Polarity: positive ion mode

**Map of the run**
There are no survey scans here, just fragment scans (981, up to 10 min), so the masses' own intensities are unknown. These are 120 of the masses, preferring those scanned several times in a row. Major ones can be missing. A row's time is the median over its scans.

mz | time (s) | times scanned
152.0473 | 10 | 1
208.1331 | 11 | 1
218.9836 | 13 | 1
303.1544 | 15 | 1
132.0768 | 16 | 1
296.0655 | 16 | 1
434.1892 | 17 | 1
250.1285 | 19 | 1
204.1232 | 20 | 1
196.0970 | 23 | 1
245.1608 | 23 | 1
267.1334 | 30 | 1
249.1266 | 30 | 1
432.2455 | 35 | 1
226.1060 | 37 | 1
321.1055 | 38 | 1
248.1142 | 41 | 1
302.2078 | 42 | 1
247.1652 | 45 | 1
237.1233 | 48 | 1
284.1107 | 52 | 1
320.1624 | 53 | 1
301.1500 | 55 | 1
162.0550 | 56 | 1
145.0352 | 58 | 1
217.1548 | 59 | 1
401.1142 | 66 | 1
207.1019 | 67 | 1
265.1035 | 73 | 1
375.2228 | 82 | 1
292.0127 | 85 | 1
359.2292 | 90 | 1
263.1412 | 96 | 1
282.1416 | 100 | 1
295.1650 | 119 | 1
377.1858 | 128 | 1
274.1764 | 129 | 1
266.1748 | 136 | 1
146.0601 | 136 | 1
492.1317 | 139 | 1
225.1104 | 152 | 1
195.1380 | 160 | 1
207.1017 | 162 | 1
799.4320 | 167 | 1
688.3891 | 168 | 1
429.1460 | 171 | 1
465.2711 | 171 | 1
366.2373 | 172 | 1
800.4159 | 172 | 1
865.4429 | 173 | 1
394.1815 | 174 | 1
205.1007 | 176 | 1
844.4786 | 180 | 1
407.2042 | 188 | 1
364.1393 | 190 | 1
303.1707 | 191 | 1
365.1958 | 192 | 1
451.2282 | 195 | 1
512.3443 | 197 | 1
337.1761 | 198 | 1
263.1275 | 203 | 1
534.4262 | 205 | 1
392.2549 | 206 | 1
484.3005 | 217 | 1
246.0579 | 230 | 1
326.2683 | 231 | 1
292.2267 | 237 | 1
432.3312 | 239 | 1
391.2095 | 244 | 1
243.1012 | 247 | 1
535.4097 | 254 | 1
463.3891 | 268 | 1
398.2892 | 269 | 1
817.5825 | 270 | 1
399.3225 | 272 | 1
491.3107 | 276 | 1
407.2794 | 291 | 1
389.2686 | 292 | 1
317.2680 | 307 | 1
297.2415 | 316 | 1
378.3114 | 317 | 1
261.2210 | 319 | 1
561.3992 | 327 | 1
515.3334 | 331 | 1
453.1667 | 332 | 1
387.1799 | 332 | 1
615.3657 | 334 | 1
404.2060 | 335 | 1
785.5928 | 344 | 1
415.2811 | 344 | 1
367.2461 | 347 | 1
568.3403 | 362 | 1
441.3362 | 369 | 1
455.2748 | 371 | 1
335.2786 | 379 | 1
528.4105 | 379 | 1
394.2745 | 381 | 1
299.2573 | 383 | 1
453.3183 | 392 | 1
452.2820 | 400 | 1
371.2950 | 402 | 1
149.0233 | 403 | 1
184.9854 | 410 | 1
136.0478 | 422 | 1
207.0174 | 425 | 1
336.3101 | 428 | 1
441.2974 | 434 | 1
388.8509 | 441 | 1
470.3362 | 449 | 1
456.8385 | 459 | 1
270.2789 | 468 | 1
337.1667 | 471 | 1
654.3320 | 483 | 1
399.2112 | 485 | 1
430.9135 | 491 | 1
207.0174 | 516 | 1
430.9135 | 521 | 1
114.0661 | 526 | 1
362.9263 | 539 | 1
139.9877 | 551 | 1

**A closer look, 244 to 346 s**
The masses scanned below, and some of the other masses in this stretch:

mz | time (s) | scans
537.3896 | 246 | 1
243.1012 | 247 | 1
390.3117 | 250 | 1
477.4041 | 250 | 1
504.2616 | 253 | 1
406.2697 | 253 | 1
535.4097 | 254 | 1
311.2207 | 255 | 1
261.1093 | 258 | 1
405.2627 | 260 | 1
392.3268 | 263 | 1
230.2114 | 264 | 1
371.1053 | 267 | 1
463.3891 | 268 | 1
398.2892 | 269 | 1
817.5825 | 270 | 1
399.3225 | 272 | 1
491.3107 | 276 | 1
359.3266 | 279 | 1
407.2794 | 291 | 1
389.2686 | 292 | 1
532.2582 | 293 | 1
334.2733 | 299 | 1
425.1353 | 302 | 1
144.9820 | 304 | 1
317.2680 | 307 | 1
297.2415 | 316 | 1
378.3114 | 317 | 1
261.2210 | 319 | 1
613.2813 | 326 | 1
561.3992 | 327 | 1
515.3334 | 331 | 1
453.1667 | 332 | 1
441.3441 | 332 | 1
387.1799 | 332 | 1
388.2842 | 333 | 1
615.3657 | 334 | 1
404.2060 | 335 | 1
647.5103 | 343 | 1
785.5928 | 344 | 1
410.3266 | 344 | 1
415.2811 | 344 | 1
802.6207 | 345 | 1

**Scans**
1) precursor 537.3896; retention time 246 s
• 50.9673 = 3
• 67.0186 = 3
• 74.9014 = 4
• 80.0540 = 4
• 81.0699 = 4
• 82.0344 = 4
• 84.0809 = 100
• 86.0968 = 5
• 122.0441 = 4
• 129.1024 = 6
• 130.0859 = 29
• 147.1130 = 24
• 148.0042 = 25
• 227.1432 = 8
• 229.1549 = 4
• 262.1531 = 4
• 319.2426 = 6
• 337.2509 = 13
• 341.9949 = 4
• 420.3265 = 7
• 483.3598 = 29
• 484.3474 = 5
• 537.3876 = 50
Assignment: Formula C30H52N2O6, ion [M+H]+. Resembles Lys-CA (CC(CCC(=O)NC(CCCCN)C(=O)O)C1CCC2C3C(O)CC4CC(O)CCC4(C)C3CC(O)C12C) but not peak for peak; possibly an isomer. Could also be Lys-bMCA (CC(CCC(=O)NC(CCCCN)C(=O)O)C1CCC2C3C(O)C(O)C4CC(O)CCC4(C)C3CCC12C).
Annotated peaks: 84.0809 C5H10N+; 86.0968 C5H12N+; 129.1024 C6H13N2O+; 130.0859 C6H12NO2+; 147.1130 C6H15N2O2+; 227.1432 C16H19O+; 229.1549 C11H21N2O3+; 420.3265 C29H42NO+; 483.3598 C30H47N2O3+ (loss of 3 H2O); 537.3876 C30H53N2O6+ (precursor)

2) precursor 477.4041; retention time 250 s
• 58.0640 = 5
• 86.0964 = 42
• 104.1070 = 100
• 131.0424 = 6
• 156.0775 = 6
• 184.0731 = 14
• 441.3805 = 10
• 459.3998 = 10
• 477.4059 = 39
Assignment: The ion is C29H53N2O3+. Confidence 0.98.
Annotated peaks: 86.0964 C5H12N+; 104.1070 C5H14NO+; 477.4059 C29H53N2O3+ (precursor)

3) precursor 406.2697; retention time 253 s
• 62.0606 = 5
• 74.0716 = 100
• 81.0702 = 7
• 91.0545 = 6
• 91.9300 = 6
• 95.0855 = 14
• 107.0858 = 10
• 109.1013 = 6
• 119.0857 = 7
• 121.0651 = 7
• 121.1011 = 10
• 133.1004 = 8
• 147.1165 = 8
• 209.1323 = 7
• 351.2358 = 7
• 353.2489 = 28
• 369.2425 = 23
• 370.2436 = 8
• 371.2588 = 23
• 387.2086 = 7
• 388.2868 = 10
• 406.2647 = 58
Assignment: Small ions: 147.1165 C11H15+, 121.1011 C9H13+, 121.0651 C8H9O+, 119.0857 C9H11+, 109.1013 C8H13+, 107.0858 C8H11+, 95.0855 C7H11+, 91.0545 C7H7+, 81.0702 C6H9+, 74.0716 C2H8N3+. Ranked ion formulas (unconfirmed): C22H36N3O4+ 0.26.

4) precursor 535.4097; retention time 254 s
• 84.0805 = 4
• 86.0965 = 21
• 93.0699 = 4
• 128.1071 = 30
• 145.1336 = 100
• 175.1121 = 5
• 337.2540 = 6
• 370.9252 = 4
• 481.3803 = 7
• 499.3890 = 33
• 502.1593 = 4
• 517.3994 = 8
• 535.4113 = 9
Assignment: C31H55N2O5+; most likely C31H54N2O5 as [M+H]+. No structure assigned. Confidence 0.96. Class: Steroids and steroid derivatives.
Possible structures for C31H54N2O5 [M+H]+ (probability): CC(=O)NCCCCCNC(=O)CCC(C)C1CCC2C3C(O)C(O)C4CC(O)CCC4(C)C3CCC12C (in silico) 0.20; other 0.80
Annotated peaks: 84.0805 C5H10N+; 86.0965 C5H12N+; 128.1071 C7H14NO+; 145.1336 C7H17N2O+; 175.1121 C12H15O+; 481.3803 C31H49N2O2+ (loss of 3 H2O); 499.3890 C31H51N2O3+ (loss of 2 H2O); 517.3994 C31H53N2O4+ (loss of H2O); 535.4113 C31H55N2O5+ (precursor)

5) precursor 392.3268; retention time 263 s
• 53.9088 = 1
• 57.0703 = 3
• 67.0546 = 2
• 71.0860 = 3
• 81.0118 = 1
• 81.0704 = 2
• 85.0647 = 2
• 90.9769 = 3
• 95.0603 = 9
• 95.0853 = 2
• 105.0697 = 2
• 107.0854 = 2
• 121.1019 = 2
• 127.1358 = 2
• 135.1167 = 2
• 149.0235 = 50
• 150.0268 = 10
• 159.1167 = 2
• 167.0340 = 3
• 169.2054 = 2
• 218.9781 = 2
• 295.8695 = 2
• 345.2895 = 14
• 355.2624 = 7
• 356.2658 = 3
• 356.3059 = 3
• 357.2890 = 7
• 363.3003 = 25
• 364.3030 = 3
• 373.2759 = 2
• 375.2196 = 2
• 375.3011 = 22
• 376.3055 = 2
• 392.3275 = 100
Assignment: Losses from the precursor: NH3 to 375.3011, H2O + NH3 to 357.2890. Small ions: 95.0603 C5H7N2+, 71.0860 C5H11+, 57.0703 C4H9+.

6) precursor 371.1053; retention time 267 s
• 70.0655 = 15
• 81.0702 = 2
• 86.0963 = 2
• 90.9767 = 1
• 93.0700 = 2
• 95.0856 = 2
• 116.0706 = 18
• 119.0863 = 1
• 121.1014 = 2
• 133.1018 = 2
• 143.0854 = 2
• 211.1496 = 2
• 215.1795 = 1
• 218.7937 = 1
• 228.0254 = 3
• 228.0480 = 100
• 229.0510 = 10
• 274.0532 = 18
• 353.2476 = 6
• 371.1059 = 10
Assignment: The ion is C19H19N2O4S+. Confidence 0.97. Class: Carboxylic acids and derivatives.
Annotated peaks: 70.0655 C4H8N+; 116.0706 C5H10NO2+; 228.0480 C13H10NOS+ (loss of C6H9NO3); 274.0532 C14H12NO3S+ (loss of C5H7NO); 371.1059 C19H19N2O4S+ (precursor)

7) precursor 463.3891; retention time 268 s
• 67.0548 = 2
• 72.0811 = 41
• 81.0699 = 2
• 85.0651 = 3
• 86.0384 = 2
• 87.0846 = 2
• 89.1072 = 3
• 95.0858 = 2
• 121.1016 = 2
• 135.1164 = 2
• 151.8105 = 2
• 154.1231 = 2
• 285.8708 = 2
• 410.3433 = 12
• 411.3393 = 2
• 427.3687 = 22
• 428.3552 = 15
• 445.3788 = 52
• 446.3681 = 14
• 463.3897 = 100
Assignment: C28H51N2O3+; most likely C28H50N2O3 as [M+H]+. No structure assigned. Confidence 0.97. Class: Steroids and steroid derivatives.
Annotated peaks: 67.0548 C5H7+; 72.0811 C4H10N+; 85.0651 C5H9O+; 89.1072 C4H13N2+; 95.0858 C7H11+; 410.3433 C28H44NO+ (loss of 2 H2O + NH3); 427.3687 C28H47N2O+ (loss of 2 H2O); 445.3788 C28H49N2O2+ (loss of H2O); 463.3897 C28H51N2O3+ (precursor)

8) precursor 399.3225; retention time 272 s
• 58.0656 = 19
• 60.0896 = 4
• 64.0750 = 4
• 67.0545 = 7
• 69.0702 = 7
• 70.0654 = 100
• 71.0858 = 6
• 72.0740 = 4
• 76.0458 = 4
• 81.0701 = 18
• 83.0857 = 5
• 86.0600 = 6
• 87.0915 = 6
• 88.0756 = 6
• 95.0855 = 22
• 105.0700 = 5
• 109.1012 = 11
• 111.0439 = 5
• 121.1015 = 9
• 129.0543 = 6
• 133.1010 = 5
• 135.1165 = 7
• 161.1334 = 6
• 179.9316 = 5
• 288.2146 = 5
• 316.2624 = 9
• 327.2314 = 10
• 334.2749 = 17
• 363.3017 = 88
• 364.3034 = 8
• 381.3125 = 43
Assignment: C22H43N2O4+; most likely C22H42N2O4 as [M+H]+. No structure assigned. Confidence 0.90.
Annotated peaks: 58.0656 C3H8N+; 67.0545 C5H7+; 69.0702 C5H9+; 70.0654 C4H8N+; 71.0858 C5H11+; 81.0701 C6H9+; 83.0857 C6H11+; 86.0600 C4H8NO+; 87.0915 C4H11N2+; 88.0756 C4H10NO+; 95.0855 C7H11+; 105.0700 C8H9+; 109.1012 C8H13+; 111.0439 C6H7O2+; 121.1015 C9H13+; 129.0543 C6H9O3+; 133.1010 C10H13+; 135.1165 C10H15+; 161.1334 C12H17+; 316.2624 C21H34NO+; 334.2749 C21H36NO2+; 363.3017 C22H39N2O2+ (loss of 2 H2O); 381.3125 C22H41N2O3+ (loss of H2O)

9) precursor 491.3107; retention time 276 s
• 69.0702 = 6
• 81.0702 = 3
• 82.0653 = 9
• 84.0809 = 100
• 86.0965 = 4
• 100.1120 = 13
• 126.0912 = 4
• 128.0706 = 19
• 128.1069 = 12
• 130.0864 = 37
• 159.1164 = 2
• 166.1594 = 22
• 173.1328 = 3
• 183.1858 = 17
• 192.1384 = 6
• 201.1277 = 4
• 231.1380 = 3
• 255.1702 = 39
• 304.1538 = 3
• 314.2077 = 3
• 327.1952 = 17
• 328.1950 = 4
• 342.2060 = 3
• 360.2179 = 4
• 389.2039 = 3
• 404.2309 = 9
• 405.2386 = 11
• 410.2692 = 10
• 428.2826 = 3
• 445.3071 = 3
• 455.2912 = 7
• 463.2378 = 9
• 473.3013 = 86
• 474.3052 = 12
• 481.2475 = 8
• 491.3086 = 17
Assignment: Ion formula probably C27H43N2O6+. Confidence 0.77.
Annotated peaks: 69.0702 C5H9+; 82.0653 C5H8N+; 84.0809 C5H10N+; 100.1120 C6H14N+; 128.0706 C6H10NO2+; 128.1069 C7H14NO+; 130.0864 C6H12NO2+; 166.1594 C11H20N+; 183.1858 C11H23N2+; 192.1384 C12H18NO+; 255.1702 C13H23N2O3+; 327.1952 C21H27O3+ (loss of C6H16N2O3); 405.2386 C22H33N2O5+ (loss of C5H10O); 410.2692 C26H36NO3+; 455.2912 C27H39N2O4+ (loss of 2 H2O); 473.3013 C27H41N2O5+ (loss of H2O); 491.3086 C27H43N2O6+ (precursor)

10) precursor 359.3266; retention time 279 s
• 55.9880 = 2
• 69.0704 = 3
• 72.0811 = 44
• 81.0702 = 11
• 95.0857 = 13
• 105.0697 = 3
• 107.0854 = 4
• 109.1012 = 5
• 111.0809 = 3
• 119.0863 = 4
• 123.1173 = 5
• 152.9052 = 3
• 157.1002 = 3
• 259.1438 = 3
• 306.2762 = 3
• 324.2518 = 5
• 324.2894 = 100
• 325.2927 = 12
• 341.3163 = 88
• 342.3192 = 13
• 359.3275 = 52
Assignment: C20H43N2O3+; most likely C20H42N2O3 as [M+H]+. No structure assigned. Confidence 0.99.
Possible structures for C20H42N2O3 [M+H]+ (probability): NCCCCNC(=O)CCCCCCCCC(O)CCCCCCO (in silico) 0.09; NCCCCNC(=O)CCCCCCCC(O)CCCCCCCO (in silico) 0.07; other 0.84
Annotated peaks: 72.0811 C4H10N+; 81.0702 C6H9+; 95.0857 C7H11+; 109.1012 C8H13+; 123.1173 C9H15+; 324.2894 C20H38NO2+ (loss of H2O + NH3); 341.3163 C20H41N2O2+ (loss of H2O); 359.3275 C20H43N2O3+ (precursor)

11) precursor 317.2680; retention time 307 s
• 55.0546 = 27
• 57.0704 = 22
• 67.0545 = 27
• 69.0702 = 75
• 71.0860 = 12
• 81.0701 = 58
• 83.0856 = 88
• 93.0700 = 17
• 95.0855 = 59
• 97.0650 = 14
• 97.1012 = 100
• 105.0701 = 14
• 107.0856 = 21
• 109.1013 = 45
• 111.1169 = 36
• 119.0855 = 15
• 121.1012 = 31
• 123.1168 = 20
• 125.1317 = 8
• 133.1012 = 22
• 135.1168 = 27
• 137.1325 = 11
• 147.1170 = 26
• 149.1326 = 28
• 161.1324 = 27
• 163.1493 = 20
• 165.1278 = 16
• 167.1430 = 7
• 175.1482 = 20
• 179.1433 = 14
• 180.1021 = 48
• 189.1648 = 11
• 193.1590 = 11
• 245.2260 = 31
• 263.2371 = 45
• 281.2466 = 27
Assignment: C18H37O4+; most likely C18H36O4 as [M+H]+. No structure assigned. Confidence 0.97. Class: Fatty Acyls.
Annotated peaks: 55.0546 C4H7+; 57.0704 C4H9+; 67.0545 C5H7+; 69.0702 C5H9+; 71.0860 C5H11+; 81.0701 C6H9+; 83.0856 C6H11+; 93.0700 C7H9+; 95.0855 C7H11+; 97.0650 C6H9O+; 97.1012 C7H13+; 105.0701 C8H9+; 107.0856 C8H11+; 109.1013 C8H13+; 111.1169 C8H15+; 119.0855 C9H11+; 121.1012 C9H13+; 123.1168 C9H15+; 125.1317 C9H17+ (loss of C9H20O4); 133.1012 C10H13+; 135.1168 C10H15+; 137.1325 C10H17+; 147.1170 C11H15+; 149.1326 C11H17+; 161.1324 C12H17+; 165.1278 C11H17O+; 167.1430 C11H19O+; 245.2260 C18H29+; 263.2371 C18H31O+ (loss of 3 H2O); 281.2466 C18H33O2+ (loss of 2 H2O)

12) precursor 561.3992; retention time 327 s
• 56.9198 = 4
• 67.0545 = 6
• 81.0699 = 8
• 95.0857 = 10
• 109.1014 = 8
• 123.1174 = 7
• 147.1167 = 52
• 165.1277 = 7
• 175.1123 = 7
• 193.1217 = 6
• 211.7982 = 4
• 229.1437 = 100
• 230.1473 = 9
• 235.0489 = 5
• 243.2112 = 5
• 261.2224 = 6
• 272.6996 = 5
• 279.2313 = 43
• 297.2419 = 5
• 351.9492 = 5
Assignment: C30H57O9+; most likely C30H56O9 as [M+H]+. No structure assigned. Confidence 0.91.
Annotated peaks: 67.0545 C5H7+; 81.0699 C6H9+; 95.0857 C7H11+; 109.1014 C8H13+; 123.1174 C9H15+; 147.1167 C11H15+; 165.1277 C11H17O+; 175.1123 C12H15O+; 193.1217 C12H17O2+; 229.1437 C12H21O4+; 243.2112 C18H27+; 261.2224 C18H29O+; 279.2313 C18H31O2+; 297.2419 C18H33O3+

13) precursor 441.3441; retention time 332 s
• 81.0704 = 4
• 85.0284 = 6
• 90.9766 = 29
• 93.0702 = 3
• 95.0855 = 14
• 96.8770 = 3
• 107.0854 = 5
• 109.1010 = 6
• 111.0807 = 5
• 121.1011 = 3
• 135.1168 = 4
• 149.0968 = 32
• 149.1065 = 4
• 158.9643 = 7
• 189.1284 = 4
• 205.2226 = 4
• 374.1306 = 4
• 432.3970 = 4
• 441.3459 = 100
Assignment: The ion is C26H46N2NaO2+. Another ion of the same compound would help confirm this. Confidence 0.94.
Annotated peaks: 81.0704 C6H9+; 85.0284 C4H5O2+; 93.0702 C7H9+; 95.0855 C7H11+; 107.0854 C8H11+; 109.1010 C8H13+; 111.0807 C7H11O+; 121.1011 C9H13+; 135.1168 C10H15+; 149.0968 C10H13O+; 149.1065 C9H13N2+; 189.1284 C13H17O+; 441.3459 C26H46N2NaO2+ (precursor)

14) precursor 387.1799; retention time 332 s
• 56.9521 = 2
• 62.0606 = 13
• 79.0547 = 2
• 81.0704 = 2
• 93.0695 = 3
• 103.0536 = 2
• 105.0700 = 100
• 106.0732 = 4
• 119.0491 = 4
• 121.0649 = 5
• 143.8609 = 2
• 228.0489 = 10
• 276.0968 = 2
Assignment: C22H27O6+; most likely C22H26O6 as [M+H]+. No structure assigned. Confidence 0.90.
Possible structures for C22H26O6 [M+H]+ (probability): Cc1ccc(C2OC3COC(c4ccc(C)cc4)OC3C(C(O)CO)O2)cc1 0.51; Cc1ccc(C2OCC(C3OC(c4ccc(C)cc4)OC3C(O)CO)O2)cc1 0.05; Cc1ccc(C2OCC(C(O)C(O)C3COC(c4ccc(C)cc4)O3)O2)cc1 0.04; other 0.40
Annotated peaks: 105.0700 C8H9+; 119.0491 C8H7O+; 121.0649 C8H9O+

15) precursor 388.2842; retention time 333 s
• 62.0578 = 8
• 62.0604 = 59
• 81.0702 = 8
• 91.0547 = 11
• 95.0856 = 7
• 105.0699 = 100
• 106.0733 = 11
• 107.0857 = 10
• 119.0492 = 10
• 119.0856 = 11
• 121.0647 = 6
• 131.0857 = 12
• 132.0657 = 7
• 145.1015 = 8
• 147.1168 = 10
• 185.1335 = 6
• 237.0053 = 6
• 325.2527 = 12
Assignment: The ion is C24H38NO3+. Confidence 0.99.
Annotated peaks: 62.0604 C2H8NO+; 81.0702 C6H9+; 91.0547 C7H7+; 95.0856 C7H11+; 105.0699 C8H9+; 107.0857 C8H11+; 119.0492 C8H7O+; 119.0856 C9H11+; 121.0647 C8H9O+; 131.0857 C10H11+; 132.0657 C5H10NO3+; 145.1015 C11H13+; 147.1168 C11H15+; 185.1335 C14H17+; 325.2527 C23H33O+ (loss of CH5NO2)

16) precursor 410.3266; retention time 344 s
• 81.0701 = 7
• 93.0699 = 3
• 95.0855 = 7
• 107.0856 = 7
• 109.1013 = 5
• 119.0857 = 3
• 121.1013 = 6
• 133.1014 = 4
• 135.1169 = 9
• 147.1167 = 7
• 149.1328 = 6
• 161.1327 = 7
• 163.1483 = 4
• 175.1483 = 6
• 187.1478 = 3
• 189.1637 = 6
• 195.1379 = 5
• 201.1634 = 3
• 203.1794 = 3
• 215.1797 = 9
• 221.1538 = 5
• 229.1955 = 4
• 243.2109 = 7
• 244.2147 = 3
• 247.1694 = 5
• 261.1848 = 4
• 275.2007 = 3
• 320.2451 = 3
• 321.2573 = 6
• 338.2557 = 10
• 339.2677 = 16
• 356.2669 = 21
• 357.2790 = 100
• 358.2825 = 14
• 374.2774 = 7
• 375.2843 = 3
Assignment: [M+NH4]+ of Deoxycholic acid (C24H40O4); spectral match. CC(CCC(=O)O)C1CCC2C3CCC4CC(O)CCC4(C)C3CC(O)C12C The spectrum does not separate it from ChenoDeoxyCholic acid (CC(CCC(=O)O)C1CCC2C3C(O)CC4CC(O)CCC4(C)C3CCC12C). Belongs to Steroids and steroid derivatives.
Annotated peaks: 81.0701 C6H9+; 93.0699 C7H9+; 95.0855 C7H11+; 107.0856 C8H11+; 109.1013 C8H13+; 119.0857 C9H11+; 121.1013 C9H13+; 133.1014 C10H13+; 135.1169 C10H15+; 147.1167 C11H15+; 149.1328 C11H17+; 161.1327 C12H17+; 163.1483 C12H19+; 175.1483 C13H19+; 187.1478 C14H19+; 189.1637 C14H21+; 195.1379 C12H19O2+; 201.1634 C15H21+; 215.1797 C16H23+; 221.1538 C14H21O2+ (loss of C10H23NO2); 321.2573 C24H33+; 339.2677 C24H35O+; 357.2790 C24H37O2+ (loss of 2 H2O + NH3)

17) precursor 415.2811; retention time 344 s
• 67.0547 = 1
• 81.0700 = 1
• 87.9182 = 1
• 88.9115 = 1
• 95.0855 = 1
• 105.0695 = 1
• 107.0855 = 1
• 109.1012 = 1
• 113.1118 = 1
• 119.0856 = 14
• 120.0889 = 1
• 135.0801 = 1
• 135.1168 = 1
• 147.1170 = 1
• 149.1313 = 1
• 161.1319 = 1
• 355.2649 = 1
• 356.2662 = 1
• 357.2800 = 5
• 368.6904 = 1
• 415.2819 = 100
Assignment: Comes out with scan 16, and the two masses fit one molecule, C24H40O4, as [M+NH4]+ there and [M+Na]+ here. C24H40O4, [M+Na]+: Deoxycholic acid or an isomer (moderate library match). CC(CCC(=O)O)C1CCC2C3CCC4CC(O)CCC4(C)C3CC(O)C12C The spectrum does not separate it from ChenoDeoxyCholic acid (CC(CCC(=O)O)C1CCC2C3C(O)CC4CC(O)CCC4(C)C3CCC12C). Belongs to Lipids and lipid-like molecules > Steroids and steroid derivatives.
Annotated peaks: 105.0695 C8H9+; 107.0855 C8H11+; 119.0856 C9H11+; 135.0801 C9H11O+; 135.1168 C10H15+; 147.1170 C11H15+; 161.1319 C12H17+; 357.2800 C24H37O2+; 415.2819 C24H40NaO4+ (precursor)

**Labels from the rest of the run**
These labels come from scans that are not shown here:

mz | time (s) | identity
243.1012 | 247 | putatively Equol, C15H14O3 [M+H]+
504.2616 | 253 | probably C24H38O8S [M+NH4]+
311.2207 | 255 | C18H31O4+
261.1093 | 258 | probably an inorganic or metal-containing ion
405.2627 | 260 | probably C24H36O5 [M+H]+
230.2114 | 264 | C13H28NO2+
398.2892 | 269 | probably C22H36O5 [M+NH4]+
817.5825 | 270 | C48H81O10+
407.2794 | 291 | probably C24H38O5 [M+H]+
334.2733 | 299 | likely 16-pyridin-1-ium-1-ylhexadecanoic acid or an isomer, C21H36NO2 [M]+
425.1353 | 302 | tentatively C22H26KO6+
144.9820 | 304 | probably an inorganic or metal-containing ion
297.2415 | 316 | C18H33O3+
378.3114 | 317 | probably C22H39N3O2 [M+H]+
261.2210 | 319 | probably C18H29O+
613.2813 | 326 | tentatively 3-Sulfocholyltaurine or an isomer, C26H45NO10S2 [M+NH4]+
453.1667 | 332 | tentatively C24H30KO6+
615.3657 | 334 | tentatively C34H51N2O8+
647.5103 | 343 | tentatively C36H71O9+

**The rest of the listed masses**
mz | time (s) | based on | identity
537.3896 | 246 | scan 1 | tentatively Lys-CA or an isomer, C30H52N2O6 [M+H]+
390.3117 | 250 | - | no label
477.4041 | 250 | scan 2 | C29H53N2O3+
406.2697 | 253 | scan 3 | no label
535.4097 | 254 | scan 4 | probably C31H54N2O5 [M+H]+
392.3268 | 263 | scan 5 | no label
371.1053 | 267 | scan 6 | C19H19N2O4S+
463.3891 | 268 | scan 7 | probably C28H50N2O3 [M+H]+
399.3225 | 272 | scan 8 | probably C22H42N2O4 [M+H]+
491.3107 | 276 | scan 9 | tentatively C27H43N2O6+
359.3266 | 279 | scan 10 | probably C20H42N2O3 [M+H]+
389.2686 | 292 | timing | probably [M+H-H2O]+ of the molecule that gives 407.2794 (C24H38O5)
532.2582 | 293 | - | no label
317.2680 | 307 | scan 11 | probably C18H36O4 [M+H]+
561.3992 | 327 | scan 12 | probably C30H56O9 [M+H]+
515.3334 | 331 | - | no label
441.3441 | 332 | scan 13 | probably C26H46N2NaO2+
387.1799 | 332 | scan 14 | probably C22H26O6 [M+H]+
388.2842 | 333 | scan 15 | C24H38NO3+
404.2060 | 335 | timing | probably [M+NH4]+ of the molecule that gives 387.1799 (C22H26O6)
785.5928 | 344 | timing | probably [2M+H]+ of the molecule that gives 410.3266 (putatively Deoxycholic acid or an isomer)
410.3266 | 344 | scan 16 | putatively Deoxycholic acid or an isomer, C24H40O4 [M+NH4]+
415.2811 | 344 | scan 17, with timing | probably [M+Na]+ of the molecule that gives 410.3266 (putatively Deoxycholic acid or an isomer)
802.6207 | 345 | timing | probably [2M+NH4]+ of the molecule that gives 410.3266 (putatively Deoxycholic acid or an isomer)

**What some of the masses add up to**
- At 291 s, 2 masses probably come from one molecule, C24H38O5: 407.2794 [M+H]+ and 389.2686 [M+H-H2O]+.
- At 332 s, 2 masses probably come from one molecule, C22H26O6: 387.1799 [M+H]+ and 404.2060 [M+NH4]+.
- At 344 s, 4 masses probably come from one molecule, putatively Deoxycholic acid or an isomer (C24H40O4): 410.3266 [M+NH4]+, 415.2811 [M+Na]+, 785.5928 [2M+H]+ and 802.6207 [2M+NH4]+.